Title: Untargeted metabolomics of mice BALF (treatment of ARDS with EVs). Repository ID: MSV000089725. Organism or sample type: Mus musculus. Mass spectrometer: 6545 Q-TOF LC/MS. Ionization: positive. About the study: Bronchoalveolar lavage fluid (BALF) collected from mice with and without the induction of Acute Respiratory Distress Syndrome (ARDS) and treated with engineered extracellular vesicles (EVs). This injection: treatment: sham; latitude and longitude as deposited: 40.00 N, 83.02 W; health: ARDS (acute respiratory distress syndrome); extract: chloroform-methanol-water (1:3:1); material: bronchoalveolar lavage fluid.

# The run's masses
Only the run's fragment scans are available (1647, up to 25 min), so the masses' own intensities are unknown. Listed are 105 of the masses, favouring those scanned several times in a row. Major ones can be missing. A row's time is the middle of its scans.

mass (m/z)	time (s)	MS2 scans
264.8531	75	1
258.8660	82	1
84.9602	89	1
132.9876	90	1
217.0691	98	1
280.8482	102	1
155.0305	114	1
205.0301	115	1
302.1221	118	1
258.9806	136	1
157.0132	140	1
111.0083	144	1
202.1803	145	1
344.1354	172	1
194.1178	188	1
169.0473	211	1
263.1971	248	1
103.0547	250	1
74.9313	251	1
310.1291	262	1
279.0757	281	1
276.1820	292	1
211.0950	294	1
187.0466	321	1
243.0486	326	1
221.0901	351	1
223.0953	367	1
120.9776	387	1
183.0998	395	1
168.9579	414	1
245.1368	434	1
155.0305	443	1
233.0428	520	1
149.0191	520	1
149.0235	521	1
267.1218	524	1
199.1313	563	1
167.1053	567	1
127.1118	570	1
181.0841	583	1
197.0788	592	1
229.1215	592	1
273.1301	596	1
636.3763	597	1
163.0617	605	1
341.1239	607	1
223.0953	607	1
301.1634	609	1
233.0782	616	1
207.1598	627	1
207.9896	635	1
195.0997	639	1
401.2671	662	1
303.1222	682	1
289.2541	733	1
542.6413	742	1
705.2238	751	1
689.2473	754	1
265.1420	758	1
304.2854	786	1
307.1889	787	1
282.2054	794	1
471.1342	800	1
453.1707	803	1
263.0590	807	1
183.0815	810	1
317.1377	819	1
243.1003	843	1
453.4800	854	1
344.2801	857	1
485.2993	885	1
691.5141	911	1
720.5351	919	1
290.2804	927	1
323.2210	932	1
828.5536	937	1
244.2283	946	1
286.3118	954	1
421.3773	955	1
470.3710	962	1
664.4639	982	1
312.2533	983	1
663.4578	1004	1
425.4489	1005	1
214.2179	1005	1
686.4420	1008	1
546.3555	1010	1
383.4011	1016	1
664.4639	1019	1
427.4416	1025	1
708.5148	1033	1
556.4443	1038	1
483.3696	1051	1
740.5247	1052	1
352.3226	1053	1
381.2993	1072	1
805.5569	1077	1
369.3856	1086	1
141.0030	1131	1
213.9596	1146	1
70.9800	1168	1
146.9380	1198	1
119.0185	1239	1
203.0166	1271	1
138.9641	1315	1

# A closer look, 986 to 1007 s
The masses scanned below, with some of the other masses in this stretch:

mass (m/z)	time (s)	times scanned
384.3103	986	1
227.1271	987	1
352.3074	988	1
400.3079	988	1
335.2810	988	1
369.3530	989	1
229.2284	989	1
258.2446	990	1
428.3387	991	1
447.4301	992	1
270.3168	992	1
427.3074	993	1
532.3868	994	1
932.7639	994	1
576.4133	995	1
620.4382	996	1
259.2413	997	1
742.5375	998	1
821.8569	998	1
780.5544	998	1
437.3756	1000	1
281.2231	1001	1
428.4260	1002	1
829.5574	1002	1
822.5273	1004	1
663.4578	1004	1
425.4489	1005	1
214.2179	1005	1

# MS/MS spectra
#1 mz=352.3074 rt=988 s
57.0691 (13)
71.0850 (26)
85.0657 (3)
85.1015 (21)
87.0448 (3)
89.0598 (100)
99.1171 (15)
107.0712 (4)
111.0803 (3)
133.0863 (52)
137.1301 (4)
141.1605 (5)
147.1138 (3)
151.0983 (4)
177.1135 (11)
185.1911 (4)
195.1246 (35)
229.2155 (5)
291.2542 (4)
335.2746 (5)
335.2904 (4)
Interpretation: Fragment formulas: 99.1171 C7H15+, 85.1015 C6H13+, 71.0850 C5H11+, 57.0691 C4H9+. C18H42NO5+; most likely C18H38O5 as [M+NH4]+. No structure assigned. Class: Organooxygen compounds.
Ranked candidates for C18H38O5 [M+NH4]+:
  2-[2-[2-(2-decoxyethoxy)ethoxy]ethoxy]ethanol, CCCCCCCCCCOCCOCCOCCOCCO (0.37)
  2-[2-[2-[2-(8-methylnonoxy)ethoxy]ethoxy]ethoxy]ethanol, CC(C)CCCCCCCOCCOCCOCCOCCO (0.05)
  other (0.58)

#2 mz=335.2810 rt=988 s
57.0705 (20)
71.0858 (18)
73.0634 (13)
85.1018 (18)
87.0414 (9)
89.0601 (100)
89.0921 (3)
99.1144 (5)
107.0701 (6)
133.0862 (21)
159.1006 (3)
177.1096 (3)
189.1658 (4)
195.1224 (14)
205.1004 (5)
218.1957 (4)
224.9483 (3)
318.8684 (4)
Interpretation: Appears at about the same time as scan 1, and together they fit one molecule, C18H38O5, as [M+NH4]+ there and [M+H]+ here. Assigned ions: 85.1018 C6H13+, 71.0858 C5H11+, 57.0705 C4H9+. [M+H]+ of C18H38O5; a weak lead is 2-[2-[2-(2-decoxyethoxy)ethoxy]ethoxy]ethanol, CCCCCCCCCCOCCOCCOCCOCCO or something close to it.

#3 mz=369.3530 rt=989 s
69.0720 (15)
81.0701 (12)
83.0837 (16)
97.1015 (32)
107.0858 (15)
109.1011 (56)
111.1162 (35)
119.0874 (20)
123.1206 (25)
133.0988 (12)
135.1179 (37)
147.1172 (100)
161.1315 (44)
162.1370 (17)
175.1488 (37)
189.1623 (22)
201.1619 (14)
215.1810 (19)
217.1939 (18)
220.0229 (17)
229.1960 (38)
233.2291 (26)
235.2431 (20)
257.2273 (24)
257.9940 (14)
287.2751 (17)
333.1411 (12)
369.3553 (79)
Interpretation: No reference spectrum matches. No confident formula.

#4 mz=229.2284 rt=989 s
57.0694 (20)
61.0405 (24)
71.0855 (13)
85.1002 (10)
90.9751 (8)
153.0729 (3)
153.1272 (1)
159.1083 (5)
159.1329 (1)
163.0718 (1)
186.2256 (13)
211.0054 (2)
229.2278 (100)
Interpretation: [M+H]+ of C13H28N2O; a weak lead is dodecylurea, CCCCCCCCCCCCNC(N)=O or something close to it. A better scan would help confirm this.

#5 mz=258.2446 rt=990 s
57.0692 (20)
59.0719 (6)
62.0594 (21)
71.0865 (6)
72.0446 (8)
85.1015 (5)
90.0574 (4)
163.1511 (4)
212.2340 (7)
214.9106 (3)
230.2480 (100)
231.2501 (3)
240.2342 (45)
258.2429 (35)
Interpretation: Assigned ions: 230.2480 C14H32NO+, 72.0446 C3H6NO+, 62.0594 C2H8NO+, 57.0692 C4H9+. C15H32NO2+; most likely C15H31NO2 as [M+H]+. No structure assigned. Class: Carboxylic acids and derivatives.
Ranked candidates for C15H31NO2 [M+H]+:
  CCCCCCCCCCCCN(C=O)CCO (in silico) (0.20)
  other (0.80)

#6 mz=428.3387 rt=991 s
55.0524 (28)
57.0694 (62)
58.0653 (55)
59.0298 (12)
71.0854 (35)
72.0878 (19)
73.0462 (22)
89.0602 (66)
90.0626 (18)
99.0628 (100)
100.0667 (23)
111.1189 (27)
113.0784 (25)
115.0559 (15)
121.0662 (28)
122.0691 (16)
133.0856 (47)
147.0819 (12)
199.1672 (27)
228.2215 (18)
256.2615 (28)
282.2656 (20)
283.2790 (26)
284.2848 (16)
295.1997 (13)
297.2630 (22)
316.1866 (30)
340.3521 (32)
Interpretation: Peaks explained: 71.0854 C5H11+, 57.0694 C4H9+. Tentative composition C24H46NO5+.

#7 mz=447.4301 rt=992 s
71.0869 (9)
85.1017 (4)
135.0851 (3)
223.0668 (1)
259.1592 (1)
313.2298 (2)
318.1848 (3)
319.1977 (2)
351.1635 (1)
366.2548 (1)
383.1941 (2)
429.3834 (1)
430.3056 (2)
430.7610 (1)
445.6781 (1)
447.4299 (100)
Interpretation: Tentative composition C27H56N2NaO+. This ion alone may not settle the call.

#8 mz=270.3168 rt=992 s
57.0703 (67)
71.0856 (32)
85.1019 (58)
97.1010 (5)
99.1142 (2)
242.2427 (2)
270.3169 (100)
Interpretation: Fragments: 85.1019 C6H13+, 71.0856 C5H11+, 57.0703 C4H9+. Ion formula C18H40N+; adduct and structure open. Class: Organonitrogen compounds.

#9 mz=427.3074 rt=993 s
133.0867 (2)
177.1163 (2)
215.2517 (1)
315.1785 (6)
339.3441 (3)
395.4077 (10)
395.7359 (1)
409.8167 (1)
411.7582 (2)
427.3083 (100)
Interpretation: Tentative composition C24H43O6+. This ion alone may not settle the call.

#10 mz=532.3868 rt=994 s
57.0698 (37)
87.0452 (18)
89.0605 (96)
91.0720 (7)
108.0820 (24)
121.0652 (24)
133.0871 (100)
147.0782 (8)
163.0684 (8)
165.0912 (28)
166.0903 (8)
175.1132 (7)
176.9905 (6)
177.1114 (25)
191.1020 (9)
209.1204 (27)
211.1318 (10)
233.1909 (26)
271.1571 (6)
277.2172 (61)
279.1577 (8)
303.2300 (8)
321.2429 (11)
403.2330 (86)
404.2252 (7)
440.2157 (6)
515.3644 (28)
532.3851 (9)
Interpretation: Fragments: 403.2330 C20H35O8+, 277.2172 C18H29O2+, 165.0912 C10H13O2+, 57.0698 C4H9+. Ion formula C28H54NO8+; adduct and structure open. Class: Benzene and substituted derivatives.

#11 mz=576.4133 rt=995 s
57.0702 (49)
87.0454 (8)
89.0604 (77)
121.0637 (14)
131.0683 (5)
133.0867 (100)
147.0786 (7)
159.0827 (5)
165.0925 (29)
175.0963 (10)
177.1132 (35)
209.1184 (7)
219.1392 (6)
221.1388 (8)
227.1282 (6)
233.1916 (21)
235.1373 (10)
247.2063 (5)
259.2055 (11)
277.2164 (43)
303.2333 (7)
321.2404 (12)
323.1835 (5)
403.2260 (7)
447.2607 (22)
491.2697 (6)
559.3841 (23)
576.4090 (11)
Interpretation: Fragment formulas: 133.0867 C6H13O3+, 89.0604 C4H9O2+. Tentatively Anapoe-X-114, CC(C)(C)CC(C)(C)c1ccc(OCCOCCOCCOCCOCCOCCOCCOCCO)cc1 (C30H54O9, [M+NH4]+).
Ranked candidates for C30H54O9 [M+NH4]+:
  Anapoe-X-114, CC(C)(C)CC(C)(C)c1ccc(OCCOCCOCCOCCOCCOCCOCCOCCO)cc1 (0.53)
  CCCCCCCCc1ccc(OCCOCCOCCOCCOCCOCCOCCOCCO)cc1 (0.11)
  other (0.36)

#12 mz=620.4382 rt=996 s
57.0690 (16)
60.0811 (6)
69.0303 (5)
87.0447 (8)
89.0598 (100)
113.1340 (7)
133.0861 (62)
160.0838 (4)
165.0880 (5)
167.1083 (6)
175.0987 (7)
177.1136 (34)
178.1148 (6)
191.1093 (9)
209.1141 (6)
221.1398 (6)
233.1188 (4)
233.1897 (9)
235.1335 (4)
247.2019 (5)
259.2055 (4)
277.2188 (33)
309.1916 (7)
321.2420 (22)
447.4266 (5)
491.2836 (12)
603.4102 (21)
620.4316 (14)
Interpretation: Fragments: 603.4102 C32H59O10+, 491.2836 C24H43O10+, 321.2420 C20H33O3+, 133.0861 C6H13O3+, 89.0598 C4H9O2+, 57.0690 C4H9+. Tentatively Igepal CA, CC(C)(C)CC(C)(C)c1ccc(OCCOCCOCCOCCOCCOCCOCCOCCOCCO)cc1 (C32H58O10, [M+NH4]+). Class: Benzene and substituted derivatives.
Ranked candidates for C32H58O10 [M+NH4]+:
  Igepal CA, CC(C)(C)CC(C)(C)c1ccc(OCCOCCOCCOCCOCCOCCOCCOCCOCCO)cc1 (0.64)
  CCCCCCCCc1ccc(OCCOCCOCCOCCOCCOCCOCCOCCOCCO)cc1 (0.06)
  other (0.30)

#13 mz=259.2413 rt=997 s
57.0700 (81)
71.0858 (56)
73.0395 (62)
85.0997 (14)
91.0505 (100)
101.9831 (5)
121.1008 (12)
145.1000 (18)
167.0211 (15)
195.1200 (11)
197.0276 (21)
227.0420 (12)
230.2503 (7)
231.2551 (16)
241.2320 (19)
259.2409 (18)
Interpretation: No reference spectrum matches. No confident formula.

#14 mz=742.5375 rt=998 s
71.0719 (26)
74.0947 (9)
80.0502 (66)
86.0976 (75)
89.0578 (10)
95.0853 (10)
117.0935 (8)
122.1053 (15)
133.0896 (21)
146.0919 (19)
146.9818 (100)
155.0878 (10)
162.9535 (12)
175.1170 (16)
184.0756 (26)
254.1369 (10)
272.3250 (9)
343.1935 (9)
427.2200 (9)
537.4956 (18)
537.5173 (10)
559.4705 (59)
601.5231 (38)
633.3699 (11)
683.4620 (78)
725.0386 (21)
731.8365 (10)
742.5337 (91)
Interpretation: Tentative composition C39H78NNaO8P+. Class: Glycerophospholipids.

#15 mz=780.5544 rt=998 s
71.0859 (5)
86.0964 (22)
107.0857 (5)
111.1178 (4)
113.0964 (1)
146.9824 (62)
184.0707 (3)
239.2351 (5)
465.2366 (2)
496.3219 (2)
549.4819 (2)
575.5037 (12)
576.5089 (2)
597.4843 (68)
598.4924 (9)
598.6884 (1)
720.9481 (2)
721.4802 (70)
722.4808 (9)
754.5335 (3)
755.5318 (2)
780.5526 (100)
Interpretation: Fragments: 721.4802 C39H71NaO8P+, 146.9824 C2H5NaO4P+, 86.0964 C5H12N+. Tentatively the lipid PC 34:2 (C42H80NO8P, [M+Na]+).

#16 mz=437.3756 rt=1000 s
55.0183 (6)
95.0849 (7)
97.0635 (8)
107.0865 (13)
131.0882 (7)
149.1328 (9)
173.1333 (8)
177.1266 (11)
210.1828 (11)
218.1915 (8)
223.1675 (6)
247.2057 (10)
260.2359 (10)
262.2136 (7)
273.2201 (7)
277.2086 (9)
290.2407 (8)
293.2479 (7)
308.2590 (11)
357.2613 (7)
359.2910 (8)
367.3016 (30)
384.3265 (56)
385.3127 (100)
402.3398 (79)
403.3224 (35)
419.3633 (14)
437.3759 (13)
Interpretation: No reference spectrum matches. No confident formula. Losses from the precursor: H2O to 419.3633.

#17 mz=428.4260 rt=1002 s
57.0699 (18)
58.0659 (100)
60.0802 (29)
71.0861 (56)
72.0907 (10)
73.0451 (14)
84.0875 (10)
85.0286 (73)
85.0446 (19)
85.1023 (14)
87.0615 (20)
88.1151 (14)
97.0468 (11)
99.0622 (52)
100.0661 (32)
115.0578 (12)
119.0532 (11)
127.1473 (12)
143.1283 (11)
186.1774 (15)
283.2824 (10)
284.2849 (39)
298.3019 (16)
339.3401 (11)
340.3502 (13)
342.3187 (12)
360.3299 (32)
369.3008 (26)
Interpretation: Fragment formulas: 71.0861 C5H11+, 60.0802 C3H10N+, 58.0659 C3H8N+. Tentative composition C30H54N+.

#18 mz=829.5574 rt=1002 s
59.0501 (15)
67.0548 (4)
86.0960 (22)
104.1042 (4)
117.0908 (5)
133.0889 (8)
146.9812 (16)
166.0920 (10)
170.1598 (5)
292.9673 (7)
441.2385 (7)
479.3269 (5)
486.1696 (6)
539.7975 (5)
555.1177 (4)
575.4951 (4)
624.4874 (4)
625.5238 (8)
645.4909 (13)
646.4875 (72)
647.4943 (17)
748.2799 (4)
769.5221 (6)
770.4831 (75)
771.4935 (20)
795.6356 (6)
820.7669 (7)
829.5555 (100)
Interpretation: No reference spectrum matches. No confident formula. Losses from the precursor: C3H9N to 770.4831.

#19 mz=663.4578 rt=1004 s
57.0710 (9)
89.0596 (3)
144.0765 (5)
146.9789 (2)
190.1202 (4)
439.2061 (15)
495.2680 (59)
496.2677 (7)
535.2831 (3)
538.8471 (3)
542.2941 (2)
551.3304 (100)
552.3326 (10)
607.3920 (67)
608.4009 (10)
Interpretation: Fragments: 607.3920 C38H56O4P+, 551.3304 C34H48O4P+, 495.2680 C30H40O4P+. Likely Tris(2,4-di-tert-butylphenyl)phosphate, CC(C)(C)c1ccc(OP(=O)(Oc2ccc(C(C)(C)C)cc2C(C)(C)C)Oc2ccc(C(C)(C)C)cc2C(C)(C)C)c(C(C)(C)C)c1 (C42H63O4P, [M+H]+). Class: Organic phosphoric acids and derivatives.
Ranked candidates for C42H63O4P [M+H]+:
  Tris(2,4-di-tert-butylphenyl)phosphate, CC(C)(C)c1ccc(OP(=O)(Oc2ccc(C(C)(C)C)cc2C(C)(C)C)Oc2ccc(C(C)(C)C)cc2C(C)(C)C)c(C(C)(C)C)c1 (0.80)
  other (0.20)

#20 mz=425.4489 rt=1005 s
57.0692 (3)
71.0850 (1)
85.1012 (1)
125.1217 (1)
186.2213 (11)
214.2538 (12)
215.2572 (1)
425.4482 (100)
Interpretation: Fragment formulas: 214.2538 C14H32N+, 186.2213 C12H28N+. [M+H]+ of C27H56N2O; probably 1-dodecyl-3-tetradecylurea, CCCCCCCCCCCCCCNC(=O)NCCCCCCCCCCCC or a near isomer. Class: Organic carbonic acids and derivatives.

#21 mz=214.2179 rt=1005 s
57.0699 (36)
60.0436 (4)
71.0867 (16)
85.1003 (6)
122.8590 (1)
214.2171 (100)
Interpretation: Tentative composition C13H28NO+. This spectrum alone may not be enough to confirm it.

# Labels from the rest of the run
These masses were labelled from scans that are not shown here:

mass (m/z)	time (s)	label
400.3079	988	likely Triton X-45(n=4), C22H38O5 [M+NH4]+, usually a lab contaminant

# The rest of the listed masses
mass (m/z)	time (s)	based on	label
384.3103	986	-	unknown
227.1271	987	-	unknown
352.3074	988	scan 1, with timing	probably [M+NH4]+ of the molecule that gives 335.2810 (C18H38O5), usually a lab contaminant
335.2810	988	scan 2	tentatively 2-[2-[2-(2-decoxyethoxy)ethoxy]ethoxy]ethanol or an isomer, C18H38O5 [M+H]+, usually a lab contaminant
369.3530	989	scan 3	unknown
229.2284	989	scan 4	tentatively dodecylurea or an isomer, C13H28N2O [M+H]+, usually a lab contaminant
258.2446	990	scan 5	probably C15H31NO2 [M+H]+
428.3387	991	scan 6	tentatively C24H46NO5+
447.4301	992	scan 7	tentatively C27H56N2NaO+
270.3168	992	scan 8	C18H40N+
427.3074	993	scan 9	tentatively C24H43O6+
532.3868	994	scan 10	C28H54NO8+
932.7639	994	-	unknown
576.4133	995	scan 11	tentatively Anapoe-X-114, C30H54O9 [M+NH4]+, usually a lab contaminant
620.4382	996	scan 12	tentatively Igepal CA, C32H58O10 [M+NH4]+, usually a lab contaminant
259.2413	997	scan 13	unknown
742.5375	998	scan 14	tentatively C39H78NNaO8P+
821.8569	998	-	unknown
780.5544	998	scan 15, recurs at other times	tentatively PC 34:2, C42H80NO8P [M+Na]+ (perhaps background, or a peak's tail)
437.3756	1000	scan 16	unknown
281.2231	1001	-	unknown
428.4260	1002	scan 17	tentatively C30H54N+
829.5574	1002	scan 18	unknown
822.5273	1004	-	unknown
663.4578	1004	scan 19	likely Tris(2,4-di-tert-butylphenyl)phosphate, C42H63O4P [M+H]+, usually a lab contaminant
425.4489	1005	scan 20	likely 1-dodecyl-3-tetradecylurea or an isomer, C27H56N2O [M+H]+, usually a lab contaminant
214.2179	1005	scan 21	tentatively C13H28NO+

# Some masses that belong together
- At 988 s, 2 masses probably come from one molecule, tentatively 2-[2-[2-(2-decoxyethoxy)ethoxy]ethoxy]ethanol or an isomer (C18H38O5), usually a lab contaminant: 335.2810 [M+H]+ and 352.3074 [M+NH4]+.